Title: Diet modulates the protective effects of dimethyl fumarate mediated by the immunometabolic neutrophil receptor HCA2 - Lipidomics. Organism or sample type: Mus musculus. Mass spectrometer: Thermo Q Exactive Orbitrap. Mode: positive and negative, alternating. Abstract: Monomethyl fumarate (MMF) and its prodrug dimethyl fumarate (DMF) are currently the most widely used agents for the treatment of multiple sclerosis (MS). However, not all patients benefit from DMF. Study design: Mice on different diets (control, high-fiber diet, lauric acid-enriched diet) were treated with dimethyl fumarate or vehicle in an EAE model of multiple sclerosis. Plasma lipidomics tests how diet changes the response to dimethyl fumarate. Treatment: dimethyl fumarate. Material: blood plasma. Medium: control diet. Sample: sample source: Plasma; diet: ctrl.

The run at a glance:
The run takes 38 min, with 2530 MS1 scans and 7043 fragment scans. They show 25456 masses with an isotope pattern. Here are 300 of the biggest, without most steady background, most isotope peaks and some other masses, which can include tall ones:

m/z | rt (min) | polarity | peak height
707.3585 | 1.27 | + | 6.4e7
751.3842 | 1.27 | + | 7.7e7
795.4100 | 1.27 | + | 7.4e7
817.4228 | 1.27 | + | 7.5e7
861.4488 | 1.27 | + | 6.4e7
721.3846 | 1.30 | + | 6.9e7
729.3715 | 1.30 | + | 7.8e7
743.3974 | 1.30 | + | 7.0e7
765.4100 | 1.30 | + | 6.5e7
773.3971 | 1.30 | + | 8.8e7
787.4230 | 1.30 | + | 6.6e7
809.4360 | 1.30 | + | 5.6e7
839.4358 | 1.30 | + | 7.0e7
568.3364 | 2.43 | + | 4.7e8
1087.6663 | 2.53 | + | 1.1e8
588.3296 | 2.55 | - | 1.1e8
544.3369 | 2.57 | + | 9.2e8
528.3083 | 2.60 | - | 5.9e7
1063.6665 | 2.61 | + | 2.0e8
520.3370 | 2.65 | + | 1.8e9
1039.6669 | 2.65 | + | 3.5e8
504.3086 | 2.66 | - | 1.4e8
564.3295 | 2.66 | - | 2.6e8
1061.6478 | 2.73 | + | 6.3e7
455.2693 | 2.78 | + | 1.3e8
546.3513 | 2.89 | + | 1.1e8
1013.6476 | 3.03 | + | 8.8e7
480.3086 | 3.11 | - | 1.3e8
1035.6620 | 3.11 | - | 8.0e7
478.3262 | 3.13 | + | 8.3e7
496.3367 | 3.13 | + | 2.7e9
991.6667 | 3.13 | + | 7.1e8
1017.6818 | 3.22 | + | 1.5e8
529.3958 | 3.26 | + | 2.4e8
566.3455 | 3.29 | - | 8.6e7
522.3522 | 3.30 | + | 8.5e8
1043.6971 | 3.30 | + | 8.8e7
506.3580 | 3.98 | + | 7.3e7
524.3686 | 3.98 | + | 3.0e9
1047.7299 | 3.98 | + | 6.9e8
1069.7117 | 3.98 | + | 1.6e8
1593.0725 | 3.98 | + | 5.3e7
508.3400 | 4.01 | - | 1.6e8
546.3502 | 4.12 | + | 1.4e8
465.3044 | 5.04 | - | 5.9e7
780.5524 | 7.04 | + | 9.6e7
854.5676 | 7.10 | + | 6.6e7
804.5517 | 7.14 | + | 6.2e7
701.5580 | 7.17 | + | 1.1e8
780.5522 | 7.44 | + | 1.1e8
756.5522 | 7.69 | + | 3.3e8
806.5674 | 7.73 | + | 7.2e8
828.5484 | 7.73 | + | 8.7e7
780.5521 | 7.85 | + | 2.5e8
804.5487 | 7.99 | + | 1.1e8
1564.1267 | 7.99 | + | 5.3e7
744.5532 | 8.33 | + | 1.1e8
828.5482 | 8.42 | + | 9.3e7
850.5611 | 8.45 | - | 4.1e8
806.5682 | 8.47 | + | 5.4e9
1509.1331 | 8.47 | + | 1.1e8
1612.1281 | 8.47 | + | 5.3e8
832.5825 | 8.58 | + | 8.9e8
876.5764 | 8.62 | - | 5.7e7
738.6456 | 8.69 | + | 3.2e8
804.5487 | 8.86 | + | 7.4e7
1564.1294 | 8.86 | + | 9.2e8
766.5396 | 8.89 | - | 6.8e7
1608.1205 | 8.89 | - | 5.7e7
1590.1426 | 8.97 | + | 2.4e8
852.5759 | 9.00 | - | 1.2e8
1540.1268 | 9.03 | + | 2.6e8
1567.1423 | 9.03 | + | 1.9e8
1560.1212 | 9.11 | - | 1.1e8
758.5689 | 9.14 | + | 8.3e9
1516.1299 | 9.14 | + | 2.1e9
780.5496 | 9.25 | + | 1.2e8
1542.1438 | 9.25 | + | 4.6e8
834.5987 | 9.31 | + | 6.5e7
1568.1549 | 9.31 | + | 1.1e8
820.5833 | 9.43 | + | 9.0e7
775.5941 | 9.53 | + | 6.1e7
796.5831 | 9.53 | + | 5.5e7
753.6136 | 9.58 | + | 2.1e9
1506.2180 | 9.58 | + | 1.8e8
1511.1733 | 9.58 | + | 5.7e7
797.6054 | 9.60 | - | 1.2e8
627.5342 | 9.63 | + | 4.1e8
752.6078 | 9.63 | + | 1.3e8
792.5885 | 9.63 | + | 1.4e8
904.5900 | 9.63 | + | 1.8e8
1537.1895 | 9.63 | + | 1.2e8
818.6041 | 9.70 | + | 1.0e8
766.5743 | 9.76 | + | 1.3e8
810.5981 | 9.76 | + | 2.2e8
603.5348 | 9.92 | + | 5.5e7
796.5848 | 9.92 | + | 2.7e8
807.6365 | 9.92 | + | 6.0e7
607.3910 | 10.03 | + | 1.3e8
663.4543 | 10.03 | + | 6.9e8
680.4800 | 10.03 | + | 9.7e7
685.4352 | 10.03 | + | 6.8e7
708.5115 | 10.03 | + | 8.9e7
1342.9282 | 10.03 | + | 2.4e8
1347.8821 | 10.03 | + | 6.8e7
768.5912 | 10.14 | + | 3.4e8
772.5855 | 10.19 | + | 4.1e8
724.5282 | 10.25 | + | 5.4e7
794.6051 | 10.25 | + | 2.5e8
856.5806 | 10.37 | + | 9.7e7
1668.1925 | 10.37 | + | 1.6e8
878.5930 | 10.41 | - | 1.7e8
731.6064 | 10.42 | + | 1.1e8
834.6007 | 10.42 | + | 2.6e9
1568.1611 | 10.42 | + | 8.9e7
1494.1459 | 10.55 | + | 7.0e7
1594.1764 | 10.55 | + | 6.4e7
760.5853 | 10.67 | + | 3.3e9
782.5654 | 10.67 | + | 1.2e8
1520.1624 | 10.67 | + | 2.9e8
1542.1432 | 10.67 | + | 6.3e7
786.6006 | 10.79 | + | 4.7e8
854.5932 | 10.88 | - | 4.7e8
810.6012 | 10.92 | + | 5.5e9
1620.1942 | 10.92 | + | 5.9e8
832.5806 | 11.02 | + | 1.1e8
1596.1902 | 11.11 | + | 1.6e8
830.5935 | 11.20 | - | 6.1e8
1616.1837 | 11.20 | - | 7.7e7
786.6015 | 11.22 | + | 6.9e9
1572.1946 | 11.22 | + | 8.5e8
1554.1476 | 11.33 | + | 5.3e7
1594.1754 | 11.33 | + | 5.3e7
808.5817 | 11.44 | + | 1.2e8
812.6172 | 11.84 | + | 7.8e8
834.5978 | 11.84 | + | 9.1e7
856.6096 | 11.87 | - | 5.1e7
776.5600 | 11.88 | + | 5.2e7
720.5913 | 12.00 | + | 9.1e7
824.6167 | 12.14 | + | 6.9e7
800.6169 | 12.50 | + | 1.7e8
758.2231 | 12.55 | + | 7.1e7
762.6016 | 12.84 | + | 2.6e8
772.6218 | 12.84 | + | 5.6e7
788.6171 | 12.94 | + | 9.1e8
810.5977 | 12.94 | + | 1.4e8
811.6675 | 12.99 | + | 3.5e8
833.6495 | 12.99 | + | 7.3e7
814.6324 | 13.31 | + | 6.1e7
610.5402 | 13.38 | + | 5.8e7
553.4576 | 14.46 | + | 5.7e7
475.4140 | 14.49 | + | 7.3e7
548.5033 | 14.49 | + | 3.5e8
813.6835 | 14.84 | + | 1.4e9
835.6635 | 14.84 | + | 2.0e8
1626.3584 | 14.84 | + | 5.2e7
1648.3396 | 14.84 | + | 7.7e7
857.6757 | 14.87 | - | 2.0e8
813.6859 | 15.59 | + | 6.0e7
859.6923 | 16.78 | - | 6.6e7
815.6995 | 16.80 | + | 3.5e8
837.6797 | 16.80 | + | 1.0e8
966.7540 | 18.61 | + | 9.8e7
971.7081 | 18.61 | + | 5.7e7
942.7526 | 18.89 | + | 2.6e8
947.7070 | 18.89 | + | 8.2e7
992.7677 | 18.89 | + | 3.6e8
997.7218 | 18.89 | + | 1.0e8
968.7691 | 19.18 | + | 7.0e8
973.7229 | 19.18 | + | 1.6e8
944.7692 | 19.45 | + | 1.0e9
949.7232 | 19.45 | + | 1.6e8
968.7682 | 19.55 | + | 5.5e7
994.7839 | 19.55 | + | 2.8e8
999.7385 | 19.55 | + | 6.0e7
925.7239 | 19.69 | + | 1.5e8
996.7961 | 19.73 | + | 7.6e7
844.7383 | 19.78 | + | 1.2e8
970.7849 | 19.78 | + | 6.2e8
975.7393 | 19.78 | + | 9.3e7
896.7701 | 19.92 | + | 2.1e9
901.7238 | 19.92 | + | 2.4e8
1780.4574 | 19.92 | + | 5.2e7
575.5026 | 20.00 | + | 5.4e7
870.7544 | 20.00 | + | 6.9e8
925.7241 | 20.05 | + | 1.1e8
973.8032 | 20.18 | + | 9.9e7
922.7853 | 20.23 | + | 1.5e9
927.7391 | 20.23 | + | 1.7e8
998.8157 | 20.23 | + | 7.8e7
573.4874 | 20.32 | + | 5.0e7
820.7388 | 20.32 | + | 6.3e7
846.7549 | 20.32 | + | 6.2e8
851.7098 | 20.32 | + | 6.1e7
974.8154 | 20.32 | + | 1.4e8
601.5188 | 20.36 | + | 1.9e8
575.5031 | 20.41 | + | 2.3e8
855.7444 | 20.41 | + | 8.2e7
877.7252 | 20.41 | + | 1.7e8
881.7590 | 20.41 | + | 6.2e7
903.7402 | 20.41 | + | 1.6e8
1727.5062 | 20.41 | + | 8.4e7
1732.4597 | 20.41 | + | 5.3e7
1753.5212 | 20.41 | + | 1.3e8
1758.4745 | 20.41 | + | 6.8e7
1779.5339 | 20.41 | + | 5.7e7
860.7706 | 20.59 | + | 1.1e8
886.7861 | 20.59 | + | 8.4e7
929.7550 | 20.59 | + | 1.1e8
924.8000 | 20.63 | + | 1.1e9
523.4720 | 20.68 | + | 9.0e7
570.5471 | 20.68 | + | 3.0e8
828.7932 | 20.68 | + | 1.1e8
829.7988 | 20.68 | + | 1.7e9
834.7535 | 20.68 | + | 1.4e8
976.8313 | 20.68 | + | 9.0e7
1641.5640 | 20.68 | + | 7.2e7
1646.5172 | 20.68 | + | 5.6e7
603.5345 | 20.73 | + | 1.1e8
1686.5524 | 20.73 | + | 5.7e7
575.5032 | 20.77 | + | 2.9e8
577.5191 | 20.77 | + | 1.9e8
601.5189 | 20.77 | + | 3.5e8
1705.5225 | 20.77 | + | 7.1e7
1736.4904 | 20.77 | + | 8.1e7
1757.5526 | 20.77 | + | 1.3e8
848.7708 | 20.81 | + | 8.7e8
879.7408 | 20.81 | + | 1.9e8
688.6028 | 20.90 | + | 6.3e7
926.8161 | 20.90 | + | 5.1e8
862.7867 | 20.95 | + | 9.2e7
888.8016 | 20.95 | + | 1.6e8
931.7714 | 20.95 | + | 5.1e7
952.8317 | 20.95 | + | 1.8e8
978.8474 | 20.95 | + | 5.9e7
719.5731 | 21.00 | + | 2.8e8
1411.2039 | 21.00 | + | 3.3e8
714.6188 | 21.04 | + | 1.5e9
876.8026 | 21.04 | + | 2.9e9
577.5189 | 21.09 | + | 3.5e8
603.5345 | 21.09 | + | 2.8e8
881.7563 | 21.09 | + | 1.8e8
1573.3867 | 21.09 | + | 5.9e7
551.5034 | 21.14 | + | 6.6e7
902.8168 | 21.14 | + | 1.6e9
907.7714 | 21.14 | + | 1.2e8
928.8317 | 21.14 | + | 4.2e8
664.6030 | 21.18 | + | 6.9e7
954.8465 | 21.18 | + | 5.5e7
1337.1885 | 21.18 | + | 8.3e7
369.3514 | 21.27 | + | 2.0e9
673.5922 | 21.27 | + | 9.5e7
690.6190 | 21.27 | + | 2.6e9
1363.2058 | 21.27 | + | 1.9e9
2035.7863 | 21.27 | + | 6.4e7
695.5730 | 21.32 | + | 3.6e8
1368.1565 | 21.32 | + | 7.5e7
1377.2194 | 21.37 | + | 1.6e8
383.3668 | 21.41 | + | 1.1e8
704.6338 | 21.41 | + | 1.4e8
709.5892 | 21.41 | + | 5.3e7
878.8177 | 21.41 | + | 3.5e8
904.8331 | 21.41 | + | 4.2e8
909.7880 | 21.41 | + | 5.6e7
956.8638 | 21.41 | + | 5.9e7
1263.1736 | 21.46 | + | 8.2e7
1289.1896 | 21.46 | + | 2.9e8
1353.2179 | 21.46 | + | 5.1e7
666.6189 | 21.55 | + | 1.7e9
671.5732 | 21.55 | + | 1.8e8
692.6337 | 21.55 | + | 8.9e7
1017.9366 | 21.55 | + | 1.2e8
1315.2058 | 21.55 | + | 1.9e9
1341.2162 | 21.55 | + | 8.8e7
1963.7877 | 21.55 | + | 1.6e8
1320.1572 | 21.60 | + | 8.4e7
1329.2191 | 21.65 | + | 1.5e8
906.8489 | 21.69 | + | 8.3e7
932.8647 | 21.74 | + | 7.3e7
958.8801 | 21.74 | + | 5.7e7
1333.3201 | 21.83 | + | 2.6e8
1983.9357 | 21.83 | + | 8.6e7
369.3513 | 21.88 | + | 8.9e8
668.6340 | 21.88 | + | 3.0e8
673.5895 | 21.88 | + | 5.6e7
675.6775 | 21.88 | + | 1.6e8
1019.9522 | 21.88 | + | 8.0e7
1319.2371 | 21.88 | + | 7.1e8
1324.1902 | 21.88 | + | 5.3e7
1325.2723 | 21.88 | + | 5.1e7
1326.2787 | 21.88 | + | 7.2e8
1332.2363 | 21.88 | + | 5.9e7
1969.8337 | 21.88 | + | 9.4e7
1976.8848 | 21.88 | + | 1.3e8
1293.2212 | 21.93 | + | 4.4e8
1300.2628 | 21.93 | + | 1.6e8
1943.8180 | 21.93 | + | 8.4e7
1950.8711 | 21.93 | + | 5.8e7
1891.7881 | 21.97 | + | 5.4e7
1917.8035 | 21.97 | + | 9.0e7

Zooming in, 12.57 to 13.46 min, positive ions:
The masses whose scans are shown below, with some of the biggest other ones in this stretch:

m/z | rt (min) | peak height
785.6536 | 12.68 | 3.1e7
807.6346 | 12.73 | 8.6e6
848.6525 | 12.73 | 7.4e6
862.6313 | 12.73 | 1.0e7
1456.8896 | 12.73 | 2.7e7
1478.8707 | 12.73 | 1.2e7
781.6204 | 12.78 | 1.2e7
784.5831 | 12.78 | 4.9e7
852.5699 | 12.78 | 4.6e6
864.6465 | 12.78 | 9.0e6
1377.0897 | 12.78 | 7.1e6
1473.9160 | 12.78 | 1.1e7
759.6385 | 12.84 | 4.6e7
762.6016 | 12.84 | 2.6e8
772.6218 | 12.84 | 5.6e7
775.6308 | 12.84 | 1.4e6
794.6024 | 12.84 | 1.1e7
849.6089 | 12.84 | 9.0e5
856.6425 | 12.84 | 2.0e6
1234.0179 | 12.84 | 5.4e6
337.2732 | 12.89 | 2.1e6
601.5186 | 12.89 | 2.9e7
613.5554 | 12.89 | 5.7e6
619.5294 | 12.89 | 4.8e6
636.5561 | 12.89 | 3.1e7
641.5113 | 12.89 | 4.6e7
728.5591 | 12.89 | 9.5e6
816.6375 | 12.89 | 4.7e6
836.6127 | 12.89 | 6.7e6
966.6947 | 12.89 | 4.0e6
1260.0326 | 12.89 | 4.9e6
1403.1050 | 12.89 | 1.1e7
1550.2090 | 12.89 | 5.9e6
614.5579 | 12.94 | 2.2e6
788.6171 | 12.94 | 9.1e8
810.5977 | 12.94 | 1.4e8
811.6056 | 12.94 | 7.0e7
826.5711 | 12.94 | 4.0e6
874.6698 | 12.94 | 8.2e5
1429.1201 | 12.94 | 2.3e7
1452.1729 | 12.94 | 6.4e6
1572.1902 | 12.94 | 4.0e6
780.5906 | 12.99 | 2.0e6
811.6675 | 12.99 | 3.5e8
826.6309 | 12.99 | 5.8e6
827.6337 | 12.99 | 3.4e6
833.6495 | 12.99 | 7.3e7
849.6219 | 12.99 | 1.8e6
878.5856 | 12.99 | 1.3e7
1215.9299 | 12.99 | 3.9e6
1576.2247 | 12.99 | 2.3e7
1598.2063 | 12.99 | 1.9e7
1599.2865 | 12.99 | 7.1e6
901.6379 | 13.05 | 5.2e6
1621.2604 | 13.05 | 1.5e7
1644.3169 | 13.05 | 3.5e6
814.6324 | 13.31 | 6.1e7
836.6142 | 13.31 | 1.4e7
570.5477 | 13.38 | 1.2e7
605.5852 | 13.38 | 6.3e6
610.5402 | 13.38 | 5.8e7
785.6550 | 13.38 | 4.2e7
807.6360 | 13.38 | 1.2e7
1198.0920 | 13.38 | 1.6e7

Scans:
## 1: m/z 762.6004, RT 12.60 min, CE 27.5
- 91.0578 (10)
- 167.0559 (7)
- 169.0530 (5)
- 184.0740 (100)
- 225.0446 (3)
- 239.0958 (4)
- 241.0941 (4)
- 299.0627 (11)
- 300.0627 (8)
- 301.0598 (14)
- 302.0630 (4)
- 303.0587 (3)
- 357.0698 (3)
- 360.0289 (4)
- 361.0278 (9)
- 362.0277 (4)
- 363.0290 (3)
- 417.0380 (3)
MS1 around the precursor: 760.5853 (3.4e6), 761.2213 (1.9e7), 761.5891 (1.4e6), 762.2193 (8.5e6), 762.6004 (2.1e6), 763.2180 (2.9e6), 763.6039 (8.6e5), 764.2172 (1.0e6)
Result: [M+H]+ of PC 34:0, C42H84NO8P. (p = 0.92)

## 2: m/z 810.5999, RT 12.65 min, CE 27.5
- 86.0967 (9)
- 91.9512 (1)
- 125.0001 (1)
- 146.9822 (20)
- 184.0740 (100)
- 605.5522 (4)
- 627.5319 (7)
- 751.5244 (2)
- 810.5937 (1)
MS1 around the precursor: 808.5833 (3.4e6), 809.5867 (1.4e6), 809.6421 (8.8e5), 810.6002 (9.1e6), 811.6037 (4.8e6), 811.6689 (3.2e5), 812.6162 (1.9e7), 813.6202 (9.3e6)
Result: Composition C44H86NNaO8P+; not identified further. (p = 0.95) Class: Glycerophospholipids.

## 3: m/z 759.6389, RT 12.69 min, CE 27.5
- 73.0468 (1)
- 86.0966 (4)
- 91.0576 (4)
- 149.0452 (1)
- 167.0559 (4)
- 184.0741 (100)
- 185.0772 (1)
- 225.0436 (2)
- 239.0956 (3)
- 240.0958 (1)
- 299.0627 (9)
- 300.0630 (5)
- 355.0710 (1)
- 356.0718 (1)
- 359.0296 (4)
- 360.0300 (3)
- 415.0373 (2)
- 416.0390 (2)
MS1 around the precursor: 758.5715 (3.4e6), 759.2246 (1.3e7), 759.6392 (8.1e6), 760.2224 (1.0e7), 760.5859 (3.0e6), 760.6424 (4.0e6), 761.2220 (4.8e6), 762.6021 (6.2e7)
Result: [M+H]+ of SM 38:1;O2, C43H87N2O6P. (p = 0.96)

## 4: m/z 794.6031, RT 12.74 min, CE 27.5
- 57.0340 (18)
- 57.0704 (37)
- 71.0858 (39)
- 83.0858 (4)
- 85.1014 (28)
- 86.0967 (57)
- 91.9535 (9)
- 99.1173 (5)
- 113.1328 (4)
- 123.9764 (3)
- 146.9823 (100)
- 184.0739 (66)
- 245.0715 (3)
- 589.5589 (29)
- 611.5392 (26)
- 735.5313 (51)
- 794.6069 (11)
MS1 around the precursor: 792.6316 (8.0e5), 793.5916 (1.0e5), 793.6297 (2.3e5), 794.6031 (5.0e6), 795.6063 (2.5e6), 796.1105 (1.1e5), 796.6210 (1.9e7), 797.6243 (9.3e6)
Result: Neutral losses: C3H9N to 735.5313. Fragment formulas: 735.5313 C41H77NaO7P+, 146.9823 C2H5NaO4P+, 86.0967 C5H12N+. Ion C44H86NNaO7P+, likely [M+Na]+ of C44H86NO7P; structure open. (p = 0.89)

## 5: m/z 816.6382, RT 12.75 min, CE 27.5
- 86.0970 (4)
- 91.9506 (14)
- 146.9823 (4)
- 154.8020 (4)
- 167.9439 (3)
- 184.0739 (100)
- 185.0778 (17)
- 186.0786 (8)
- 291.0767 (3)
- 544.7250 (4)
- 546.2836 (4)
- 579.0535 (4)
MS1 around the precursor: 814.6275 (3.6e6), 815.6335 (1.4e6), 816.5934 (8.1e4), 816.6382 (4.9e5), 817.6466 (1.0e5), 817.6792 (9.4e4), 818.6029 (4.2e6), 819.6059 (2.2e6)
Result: Probably PC 38:2, C46H88NO8P, as [M+H]+. What was isolated is the M+2 isotope of that ion. (p = 0.86)

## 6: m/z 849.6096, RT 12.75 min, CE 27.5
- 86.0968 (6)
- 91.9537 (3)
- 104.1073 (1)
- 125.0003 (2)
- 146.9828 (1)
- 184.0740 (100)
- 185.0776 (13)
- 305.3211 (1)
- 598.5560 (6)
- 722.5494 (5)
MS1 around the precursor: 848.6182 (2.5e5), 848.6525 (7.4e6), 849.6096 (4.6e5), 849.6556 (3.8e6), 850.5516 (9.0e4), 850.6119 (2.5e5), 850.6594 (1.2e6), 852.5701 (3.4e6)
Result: Composition C46H87N2NaO8P+; not identified further. Another ion of the same compound would help confirm this. (p = 0.95)

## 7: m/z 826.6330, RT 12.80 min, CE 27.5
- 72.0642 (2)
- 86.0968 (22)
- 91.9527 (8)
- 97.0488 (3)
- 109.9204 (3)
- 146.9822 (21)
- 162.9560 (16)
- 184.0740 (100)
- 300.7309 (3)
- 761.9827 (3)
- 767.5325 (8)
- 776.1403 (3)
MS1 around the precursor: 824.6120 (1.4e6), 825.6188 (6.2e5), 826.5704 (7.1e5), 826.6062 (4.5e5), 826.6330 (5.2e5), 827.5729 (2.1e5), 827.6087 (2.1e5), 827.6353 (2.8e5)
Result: Tentative composition C47H89NO8P+. The spectrum may be mixed.

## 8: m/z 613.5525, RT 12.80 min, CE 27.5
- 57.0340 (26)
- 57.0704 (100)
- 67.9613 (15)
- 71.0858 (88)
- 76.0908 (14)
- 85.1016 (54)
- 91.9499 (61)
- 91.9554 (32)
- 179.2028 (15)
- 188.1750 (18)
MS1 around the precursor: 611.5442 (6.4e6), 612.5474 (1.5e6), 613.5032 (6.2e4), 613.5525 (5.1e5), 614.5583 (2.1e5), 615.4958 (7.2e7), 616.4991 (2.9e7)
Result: Low-mass fragments fit 85.1016 C6H13+, 71.0858 C5H11+, 57.0704 C4H9+, 57.0340 C3H5O+. No formula scored well. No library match.

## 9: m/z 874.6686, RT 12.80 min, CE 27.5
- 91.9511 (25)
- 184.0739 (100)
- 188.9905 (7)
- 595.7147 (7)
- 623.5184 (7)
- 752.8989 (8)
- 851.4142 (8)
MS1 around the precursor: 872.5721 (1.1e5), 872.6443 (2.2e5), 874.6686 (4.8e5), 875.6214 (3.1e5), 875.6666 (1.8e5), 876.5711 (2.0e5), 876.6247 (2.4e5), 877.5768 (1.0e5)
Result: ether phosphatidylcholine; PC O-44:7; C52H92NO7P; [M+H]+. Only the total of carbons and double bonds is known.

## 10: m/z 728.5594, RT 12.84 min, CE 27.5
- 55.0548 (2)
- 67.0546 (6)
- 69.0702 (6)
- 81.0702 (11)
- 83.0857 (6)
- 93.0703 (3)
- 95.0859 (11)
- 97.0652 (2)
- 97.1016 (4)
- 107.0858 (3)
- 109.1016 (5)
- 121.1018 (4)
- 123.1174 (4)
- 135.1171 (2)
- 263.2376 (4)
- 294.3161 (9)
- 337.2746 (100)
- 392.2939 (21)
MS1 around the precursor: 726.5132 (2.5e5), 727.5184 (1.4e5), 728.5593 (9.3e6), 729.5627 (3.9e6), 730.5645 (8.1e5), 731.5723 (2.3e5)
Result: Composition C41H79NO7P+; not identified further. (p = 1.00)

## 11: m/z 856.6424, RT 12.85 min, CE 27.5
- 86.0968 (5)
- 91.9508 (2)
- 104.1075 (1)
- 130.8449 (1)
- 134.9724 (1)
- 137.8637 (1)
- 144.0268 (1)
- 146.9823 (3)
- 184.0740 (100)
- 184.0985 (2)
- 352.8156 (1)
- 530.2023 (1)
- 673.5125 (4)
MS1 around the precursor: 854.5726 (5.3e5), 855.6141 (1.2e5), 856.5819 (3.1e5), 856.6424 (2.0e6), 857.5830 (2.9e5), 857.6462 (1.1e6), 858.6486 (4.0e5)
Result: Tentatively the lipid PC 40:3;O (C48H90NO9P, [M+H]+). (p = 0.64)

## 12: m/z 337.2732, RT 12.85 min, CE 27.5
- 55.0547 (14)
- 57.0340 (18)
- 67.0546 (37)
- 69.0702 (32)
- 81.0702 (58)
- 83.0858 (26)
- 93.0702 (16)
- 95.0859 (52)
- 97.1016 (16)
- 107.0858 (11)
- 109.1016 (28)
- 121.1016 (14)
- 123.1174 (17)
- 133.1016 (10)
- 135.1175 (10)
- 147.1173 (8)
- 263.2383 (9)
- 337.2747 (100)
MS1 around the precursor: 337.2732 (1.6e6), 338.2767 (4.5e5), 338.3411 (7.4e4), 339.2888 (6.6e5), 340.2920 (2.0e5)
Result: Fragments: 95.0859 C7H11+, 81.0702 C6H9+, 67.0546 C5H7+. [M+H-H2O]+ of MG 18:2, C21H38O4. (p = 0.91)

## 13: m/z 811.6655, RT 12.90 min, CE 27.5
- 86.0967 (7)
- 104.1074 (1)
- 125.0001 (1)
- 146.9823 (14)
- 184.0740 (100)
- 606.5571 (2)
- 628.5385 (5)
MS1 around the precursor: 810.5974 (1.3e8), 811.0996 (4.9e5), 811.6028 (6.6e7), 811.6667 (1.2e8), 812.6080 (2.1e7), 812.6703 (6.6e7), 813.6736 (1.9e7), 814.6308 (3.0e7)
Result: Fragments: 184.0740 C5H15NO4P+, 86.0967 C5H12N+. [M+H]+ of SM 42:3;O2, C47H91N2O6P. (p = 0.99)

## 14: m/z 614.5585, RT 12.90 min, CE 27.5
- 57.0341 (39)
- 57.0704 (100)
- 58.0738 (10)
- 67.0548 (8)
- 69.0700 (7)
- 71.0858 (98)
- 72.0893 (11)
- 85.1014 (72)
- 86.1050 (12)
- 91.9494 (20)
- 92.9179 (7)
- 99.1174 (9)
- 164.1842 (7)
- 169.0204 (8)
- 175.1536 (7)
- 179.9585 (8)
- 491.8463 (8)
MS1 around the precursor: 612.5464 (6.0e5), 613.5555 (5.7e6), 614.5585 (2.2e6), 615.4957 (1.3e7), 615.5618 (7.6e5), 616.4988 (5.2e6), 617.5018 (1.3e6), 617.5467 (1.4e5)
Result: Low-mass fragments fit 99.1174 C7H15+, 85.1014 C6H13+, 71.0858 C5H11+, 57.0704 C4H9+, 57.0341 C3H5O+. No formula scored well. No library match.

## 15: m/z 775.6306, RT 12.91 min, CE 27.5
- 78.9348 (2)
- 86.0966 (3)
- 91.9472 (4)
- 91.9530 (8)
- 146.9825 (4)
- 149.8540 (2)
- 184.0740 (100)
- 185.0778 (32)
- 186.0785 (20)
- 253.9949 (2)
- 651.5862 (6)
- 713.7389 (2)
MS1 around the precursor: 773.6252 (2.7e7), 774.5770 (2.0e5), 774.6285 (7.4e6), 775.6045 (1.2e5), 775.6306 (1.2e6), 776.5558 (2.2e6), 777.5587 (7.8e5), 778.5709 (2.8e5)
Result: Probably SM 38:1;O3, C43H88N2O7P, as [M]+. (p = 0.82)

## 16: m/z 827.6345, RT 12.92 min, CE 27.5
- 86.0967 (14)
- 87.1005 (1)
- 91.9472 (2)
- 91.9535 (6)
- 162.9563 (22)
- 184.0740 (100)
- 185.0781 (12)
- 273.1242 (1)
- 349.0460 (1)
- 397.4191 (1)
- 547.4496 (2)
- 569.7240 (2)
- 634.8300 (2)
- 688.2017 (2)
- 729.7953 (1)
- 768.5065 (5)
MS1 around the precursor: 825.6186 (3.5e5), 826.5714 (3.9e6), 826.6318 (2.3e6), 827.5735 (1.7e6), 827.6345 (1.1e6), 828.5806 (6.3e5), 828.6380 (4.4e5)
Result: Tentative composition C47H89NO8P+. The spectrum may be mixed.

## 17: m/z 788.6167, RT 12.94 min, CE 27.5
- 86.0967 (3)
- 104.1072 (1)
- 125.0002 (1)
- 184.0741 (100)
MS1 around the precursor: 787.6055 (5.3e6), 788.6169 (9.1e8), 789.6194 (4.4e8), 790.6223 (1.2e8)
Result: This mass peaks at the same time as that of scan 2, and together they fit one molecule, C44H86NO8P, as [M+Na]+ there and [M+H]+ here. That would make the ion C44H87NO8P+.

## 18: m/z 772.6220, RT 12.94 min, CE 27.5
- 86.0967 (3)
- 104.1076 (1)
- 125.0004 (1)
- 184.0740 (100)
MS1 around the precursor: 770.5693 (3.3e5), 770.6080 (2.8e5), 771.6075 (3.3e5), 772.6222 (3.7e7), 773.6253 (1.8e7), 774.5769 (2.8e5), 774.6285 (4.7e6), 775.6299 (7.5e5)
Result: This mass peaks at the same time as that of scan 4, and together they fit one molecule, C44H86NO7P, as [M+Na]+ there and [M+H]+ here. [M+H]+ of PC O-36:2, C44H86NO7P. (p = 0.97)

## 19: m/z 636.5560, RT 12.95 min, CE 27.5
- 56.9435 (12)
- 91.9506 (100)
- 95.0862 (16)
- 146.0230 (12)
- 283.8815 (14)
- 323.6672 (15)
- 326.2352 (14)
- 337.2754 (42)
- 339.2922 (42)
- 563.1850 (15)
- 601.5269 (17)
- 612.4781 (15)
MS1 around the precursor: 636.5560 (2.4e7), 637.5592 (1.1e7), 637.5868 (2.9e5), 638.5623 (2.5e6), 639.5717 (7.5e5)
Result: Fragments: 339.2922 C21H39O3+, 337.2754 C21H37O3+, 326.2352 C18H32NO4+, 95.0862 C7H11+. [M+NH4]+ of DG 18:1_18:2, C39H70O5 (rule-based lipid annotation). Double-bond positions are not determined.

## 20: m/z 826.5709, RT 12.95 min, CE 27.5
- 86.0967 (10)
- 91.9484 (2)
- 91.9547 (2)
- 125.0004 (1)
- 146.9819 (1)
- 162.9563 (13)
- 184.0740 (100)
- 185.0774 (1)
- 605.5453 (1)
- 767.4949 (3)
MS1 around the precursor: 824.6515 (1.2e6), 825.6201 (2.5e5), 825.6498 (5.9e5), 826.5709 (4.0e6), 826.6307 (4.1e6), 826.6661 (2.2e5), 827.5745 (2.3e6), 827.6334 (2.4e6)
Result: Comes out with scan 17, and the two masses fit one molecule, C44H86NO8P, as [M+H]+ there and [M+K]+ here. [M+K]+ of PC 36:1, C44H86NO8P. Another ion of the same compound would help confirm this. (p = 0.90)

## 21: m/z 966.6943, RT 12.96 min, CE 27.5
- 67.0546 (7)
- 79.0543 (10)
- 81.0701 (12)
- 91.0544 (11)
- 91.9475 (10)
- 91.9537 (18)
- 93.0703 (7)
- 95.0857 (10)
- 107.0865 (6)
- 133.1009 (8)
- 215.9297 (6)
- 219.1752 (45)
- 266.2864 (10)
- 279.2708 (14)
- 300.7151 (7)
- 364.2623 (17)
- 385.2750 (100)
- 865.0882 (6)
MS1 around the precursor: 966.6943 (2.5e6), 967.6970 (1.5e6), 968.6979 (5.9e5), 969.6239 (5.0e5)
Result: Low-mass fragments fit 95.0857 C7H11+, 93.0703 C7H9+, 91.0544 C7H7+, 81.0701 C6H9+, 79.0543 C6H7+. No formula scored well. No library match.

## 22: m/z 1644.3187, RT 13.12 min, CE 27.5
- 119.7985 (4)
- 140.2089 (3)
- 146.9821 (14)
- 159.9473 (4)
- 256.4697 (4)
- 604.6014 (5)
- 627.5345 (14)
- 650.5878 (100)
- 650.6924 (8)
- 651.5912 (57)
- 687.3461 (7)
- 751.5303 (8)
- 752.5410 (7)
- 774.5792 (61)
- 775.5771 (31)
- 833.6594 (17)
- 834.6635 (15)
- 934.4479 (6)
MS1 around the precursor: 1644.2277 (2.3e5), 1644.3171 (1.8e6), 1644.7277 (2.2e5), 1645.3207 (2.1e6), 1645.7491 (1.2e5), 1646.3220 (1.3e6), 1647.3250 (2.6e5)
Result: Tentative composition C94H182N4NaO12P2+. Another ion of the same compound would help confirm this. Some main peaks are unassigned, so the spectrum may be mixed.

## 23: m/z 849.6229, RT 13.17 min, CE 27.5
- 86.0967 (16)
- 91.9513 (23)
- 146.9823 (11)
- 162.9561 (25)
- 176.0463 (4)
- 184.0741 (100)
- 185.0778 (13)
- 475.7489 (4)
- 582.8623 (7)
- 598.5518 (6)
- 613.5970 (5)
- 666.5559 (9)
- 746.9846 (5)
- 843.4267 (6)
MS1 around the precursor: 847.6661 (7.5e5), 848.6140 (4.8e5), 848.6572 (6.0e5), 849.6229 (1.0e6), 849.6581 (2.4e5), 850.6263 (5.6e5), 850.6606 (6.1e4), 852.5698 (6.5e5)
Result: This mass peaks at the same time as that of scan 13, and the two masses fit one molecule, C47H91N2O6P, as [M+H]+ there and [M+K]+ here. Tentatively the lipid SM 42:3;O2 (C47H91N2O6P, [M+K]+). Another ion of the same compound would help confirm this. (p = 0.66)

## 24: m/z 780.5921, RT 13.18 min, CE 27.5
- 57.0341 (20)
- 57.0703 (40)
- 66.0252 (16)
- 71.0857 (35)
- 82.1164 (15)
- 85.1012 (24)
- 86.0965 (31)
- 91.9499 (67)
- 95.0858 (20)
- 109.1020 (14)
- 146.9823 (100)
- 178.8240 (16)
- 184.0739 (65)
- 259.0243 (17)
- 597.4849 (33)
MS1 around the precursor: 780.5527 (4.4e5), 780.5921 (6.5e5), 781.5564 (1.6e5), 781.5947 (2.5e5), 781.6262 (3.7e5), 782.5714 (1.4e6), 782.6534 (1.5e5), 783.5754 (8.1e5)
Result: Tentative composition C45H83NO7P+. A better scan would help confirm this. (p = 0.81)

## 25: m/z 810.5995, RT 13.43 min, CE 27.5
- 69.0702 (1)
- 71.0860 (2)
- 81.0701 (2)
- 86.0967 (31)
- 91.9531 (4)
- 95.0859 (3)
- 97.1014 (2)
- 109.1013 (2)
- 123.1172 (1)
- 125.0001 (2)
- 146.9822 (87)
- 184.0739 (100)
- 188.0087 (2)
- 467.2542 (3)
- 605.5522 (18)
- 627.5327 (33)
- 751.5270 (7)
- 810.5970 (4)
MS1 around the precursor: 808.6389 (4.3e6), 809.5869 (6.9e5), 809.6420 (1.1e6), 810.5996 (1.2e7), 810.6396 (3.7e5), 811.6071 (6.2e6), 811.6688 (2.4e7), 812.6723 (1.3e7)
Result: This mass peaks at the same time as that of scan 20, and together they fit one molecule, C44H86NO8P, as [M+K]+ there and [M+Na]+ here. That would make the ion C44H86NNaO8P+.

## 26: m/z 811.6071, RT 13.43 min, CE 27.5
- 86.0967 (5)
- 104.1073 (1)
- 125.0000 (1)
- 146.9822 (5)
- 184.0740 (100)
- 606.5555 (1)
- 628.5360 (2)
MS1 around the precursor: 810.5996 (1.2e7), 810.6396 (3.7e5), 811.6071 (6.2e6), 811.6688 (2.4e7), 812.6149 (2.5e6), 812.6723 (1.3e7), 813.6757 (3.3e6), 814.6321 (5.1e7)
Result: Tentative composition C44H86NNaO8P+. What was isolated is the M+1 isotope of that ion. (p = 0.64) The spectrum may be mixed.

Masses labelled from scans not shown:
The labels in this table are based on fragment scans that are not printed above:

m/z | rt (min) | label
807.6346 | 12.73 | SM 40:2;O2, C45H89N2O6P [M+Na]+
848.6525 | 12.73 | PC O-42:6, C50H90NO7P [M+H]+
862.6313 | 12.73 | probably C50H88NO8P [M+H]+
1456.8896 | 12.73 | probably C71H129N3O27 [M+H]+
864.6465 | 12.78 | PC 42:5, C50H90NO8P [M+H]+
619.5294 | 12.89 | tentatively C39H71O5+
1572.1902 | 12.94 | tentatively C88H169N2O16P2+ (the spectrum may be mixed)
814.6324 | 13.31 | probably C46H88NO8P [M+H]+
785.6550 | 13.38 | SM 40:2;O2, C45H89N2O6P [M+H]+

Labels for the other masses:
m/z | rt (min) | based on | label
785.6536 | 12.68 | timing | probably [M+H]+ of the molecule that gives 807.6346 (SM 40:2;O2)
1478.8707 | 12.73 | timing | probably [M+Na]+ of the molecule that gives 1456.8896 (C71H129N3O27)
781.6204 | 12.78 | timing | probably [M+Na]+ of the molecule that gives 759.6385 (SM 38:1;O2)
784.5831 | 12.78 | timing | probably [M+Na]+ of the molecule that gives 762.6016 (PC 34:0)
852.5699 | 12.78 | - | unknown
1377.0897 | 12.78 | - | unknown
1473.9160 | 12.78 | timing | probably [M+NH4]+ of the molecule that gives 1456.8896 (C71H129N3O27)
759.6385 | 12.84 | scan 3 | SM 38:1;O2, C43H87N2O6P [M+H]+
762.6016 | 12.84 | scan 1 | PC 34:0, C42H84NO8P [M+H]+
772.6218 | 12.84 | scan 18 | PC O-36:2, C44H86NO7P [M+H]+
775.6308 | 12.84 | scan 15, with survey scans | probably an isotope peak of 772.6218, and not the ion that its scan alone suggests
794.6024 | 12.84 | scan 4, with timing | probably [M+Na]+ of the molecule that gives 772.6218 (PC O-36:2)
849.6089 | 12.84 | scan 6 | probably C46H87N2NaO8P+
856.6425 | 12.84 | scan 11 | tentatively PC 40:3;O, C48H90NO9P [M+H]+
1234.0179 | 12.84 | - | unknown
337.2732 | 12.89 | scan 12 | MG 18:2, C21H38O4 [M+H-H2O]+
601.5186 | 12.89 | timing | probably [M+H-H2O]+ of the molecule that gives 619.5294 (tentatively C39H70O5)
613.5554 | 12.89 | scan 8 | unknown
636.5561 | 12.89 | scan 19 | DG 18:1_18:2, C39H70O5 [M+NH4]+
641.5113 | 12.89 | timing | probably [M+Na]+ of the molecule that gives 636.5561 (DG 18:1_18:2)
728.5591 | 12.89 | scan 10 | C41H79NO7P+
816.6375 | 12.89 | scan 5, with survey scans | probably an isotope peak of 814.6306
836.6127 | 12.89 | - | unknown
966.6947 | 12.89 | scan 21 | unknown
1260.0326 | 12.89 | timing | probably [2M+Na]+ of the molecule that gives 636.5561 (DG 18:1_18:2)
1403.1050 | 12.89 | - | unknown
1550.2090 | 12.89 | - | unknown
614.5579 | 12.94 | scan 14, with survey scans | probably an isotope peak of 613.5554
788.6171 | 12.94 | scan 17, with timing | probably [M+H]+ of the molecule that gives 826.5711 (likely PC 36:1)
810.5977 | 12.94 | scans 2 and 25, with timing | probably [M+Na]+ of the molecule that gives 826.5711 (likely PC 36:1)
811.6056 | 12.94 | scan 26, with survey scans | probably an isotope peak of 810.5977
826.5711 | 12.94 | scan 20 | likely PC 36:1, C44H86NO8P [M+K]+
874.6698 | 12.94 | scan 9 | PC O-44:7, C52H92NO7P [M+H]+
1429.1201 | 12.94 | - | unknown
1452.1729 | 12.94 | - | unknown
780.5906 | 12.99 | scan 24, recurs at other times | tentatively C45H83NO7P+ (perhaps background, or a peak's tail)
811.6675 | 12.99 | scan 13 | SM 42:3;O2, C47H91N2O6P [M+H]+
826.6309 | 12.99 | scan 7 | tentatively C47H89NO8P+ (the spectrum may be mixed)
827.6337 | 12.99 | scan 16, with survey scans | probably an isotope peak of 826.6309
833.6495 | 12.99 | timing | probably [M+Na]+ of the molecule that gives 811.6675 (SM 42:3;O2)
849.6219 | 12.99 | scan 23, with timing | probably [M+K]+ of the molecule that gives 811.6675 (SM 42:3;O2)
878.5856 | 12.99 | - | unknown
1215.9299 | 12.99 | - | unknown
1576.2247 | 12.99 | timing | probably [2M+H]+ of the molecule that gives 826.5711 (likely PC 36:1)
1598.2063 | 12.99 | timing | probably [2M+Na]+ of the molecule that gives 826.5711 (likely PC 36:1)
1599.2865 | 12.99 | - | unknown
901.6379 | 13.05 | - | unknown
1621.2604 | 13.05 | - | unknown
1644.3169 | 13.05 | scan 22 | tentatively C94H182N4NaO12P2+ (the spectrum may be mixed)
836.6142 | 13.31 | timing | probably [M+Na]+ of the molecule that gives 814.6324 (C46H88NO8P)
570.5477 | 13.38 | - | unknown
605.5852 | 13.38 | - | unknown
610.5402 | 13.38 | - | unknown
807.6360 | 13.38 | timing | probably [M+Na]+ of the molecule that gives 785.6550 (SM 40:2;O2)
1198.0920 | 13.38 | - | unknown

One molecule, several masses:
- At 12.73 min, 2 masses probably come from one molecule, SM 40:2;O2 (C45H89N2O6P): 807.6346 [M+Na]+ and 785.6536 [M+H]+.
- At 12.73 min, 3 masses probably come from one molecule, C71H129N3O27: 1456.8896 [M+H]+, 1478.8707 [M+Na]+ and 1473.9160 [M+NH4]+.
- At 12.84 min, 2 masses probably come from one molecule, PC 34:0 (C42H84NO8P): 762.6016 [M+H]+ and 784.5831 [M+Na]+.
- At 12.84 min, 2 masses probably come from one molecule, PC O-36:2 (C44H86NO7P): 772.6218 [M+H]+ and 794.6024 [M+Na]+.
- At 12.84 min, 2 masses probably come from one molecule, SM 38:1;O2 (C43H87N2O6P): 759.6385 [M+H]+ and 781.6204 [M+Na]+.
- At 12.89 min, 3 masses probably come from one molecule, DG 18:1_18:2 (C39H70O5): 636.5561 [M+NH4]+, 641.5113 [M+Na]+ and 1260.0326 [2M+Na]+.
- At 12.89 min, 2 masses probably come from one molecule, C39H70O5: 619.5294 [M+H]+ and 601.5186 [M+H-H2O]+.
- At 12.94 min, 5 masses probably come from one molecule, likely PC 36:1 (C44H86NO8P): 826.5711 [M+K]+, 788.6171 [M+H]+, 810.5977 [M+Na]+, 1576.2247 [2M+H]+ and 1598.2063 [2M+Na]+.
- At 12.99 min, 3 masses probably come from one molecule, SM 42:3;O2 (C47H91N2O6P): 811.6675 [M+H]+, 833.6495 [M+Na]+ and 849.6219 [M+K]+.
- At 13.31 min, 2 masses probably come from one molecule, C46H88NO8P: 814.6324 [M+H]+ and 836.6142 [M+Na]+.
- At 13.38 min, 2 masses probably come from one molecule, SM 40:2;O2 (C45H89N2O6P): 785.6550 [M+H]+ and 807.6360 [M+Na]+.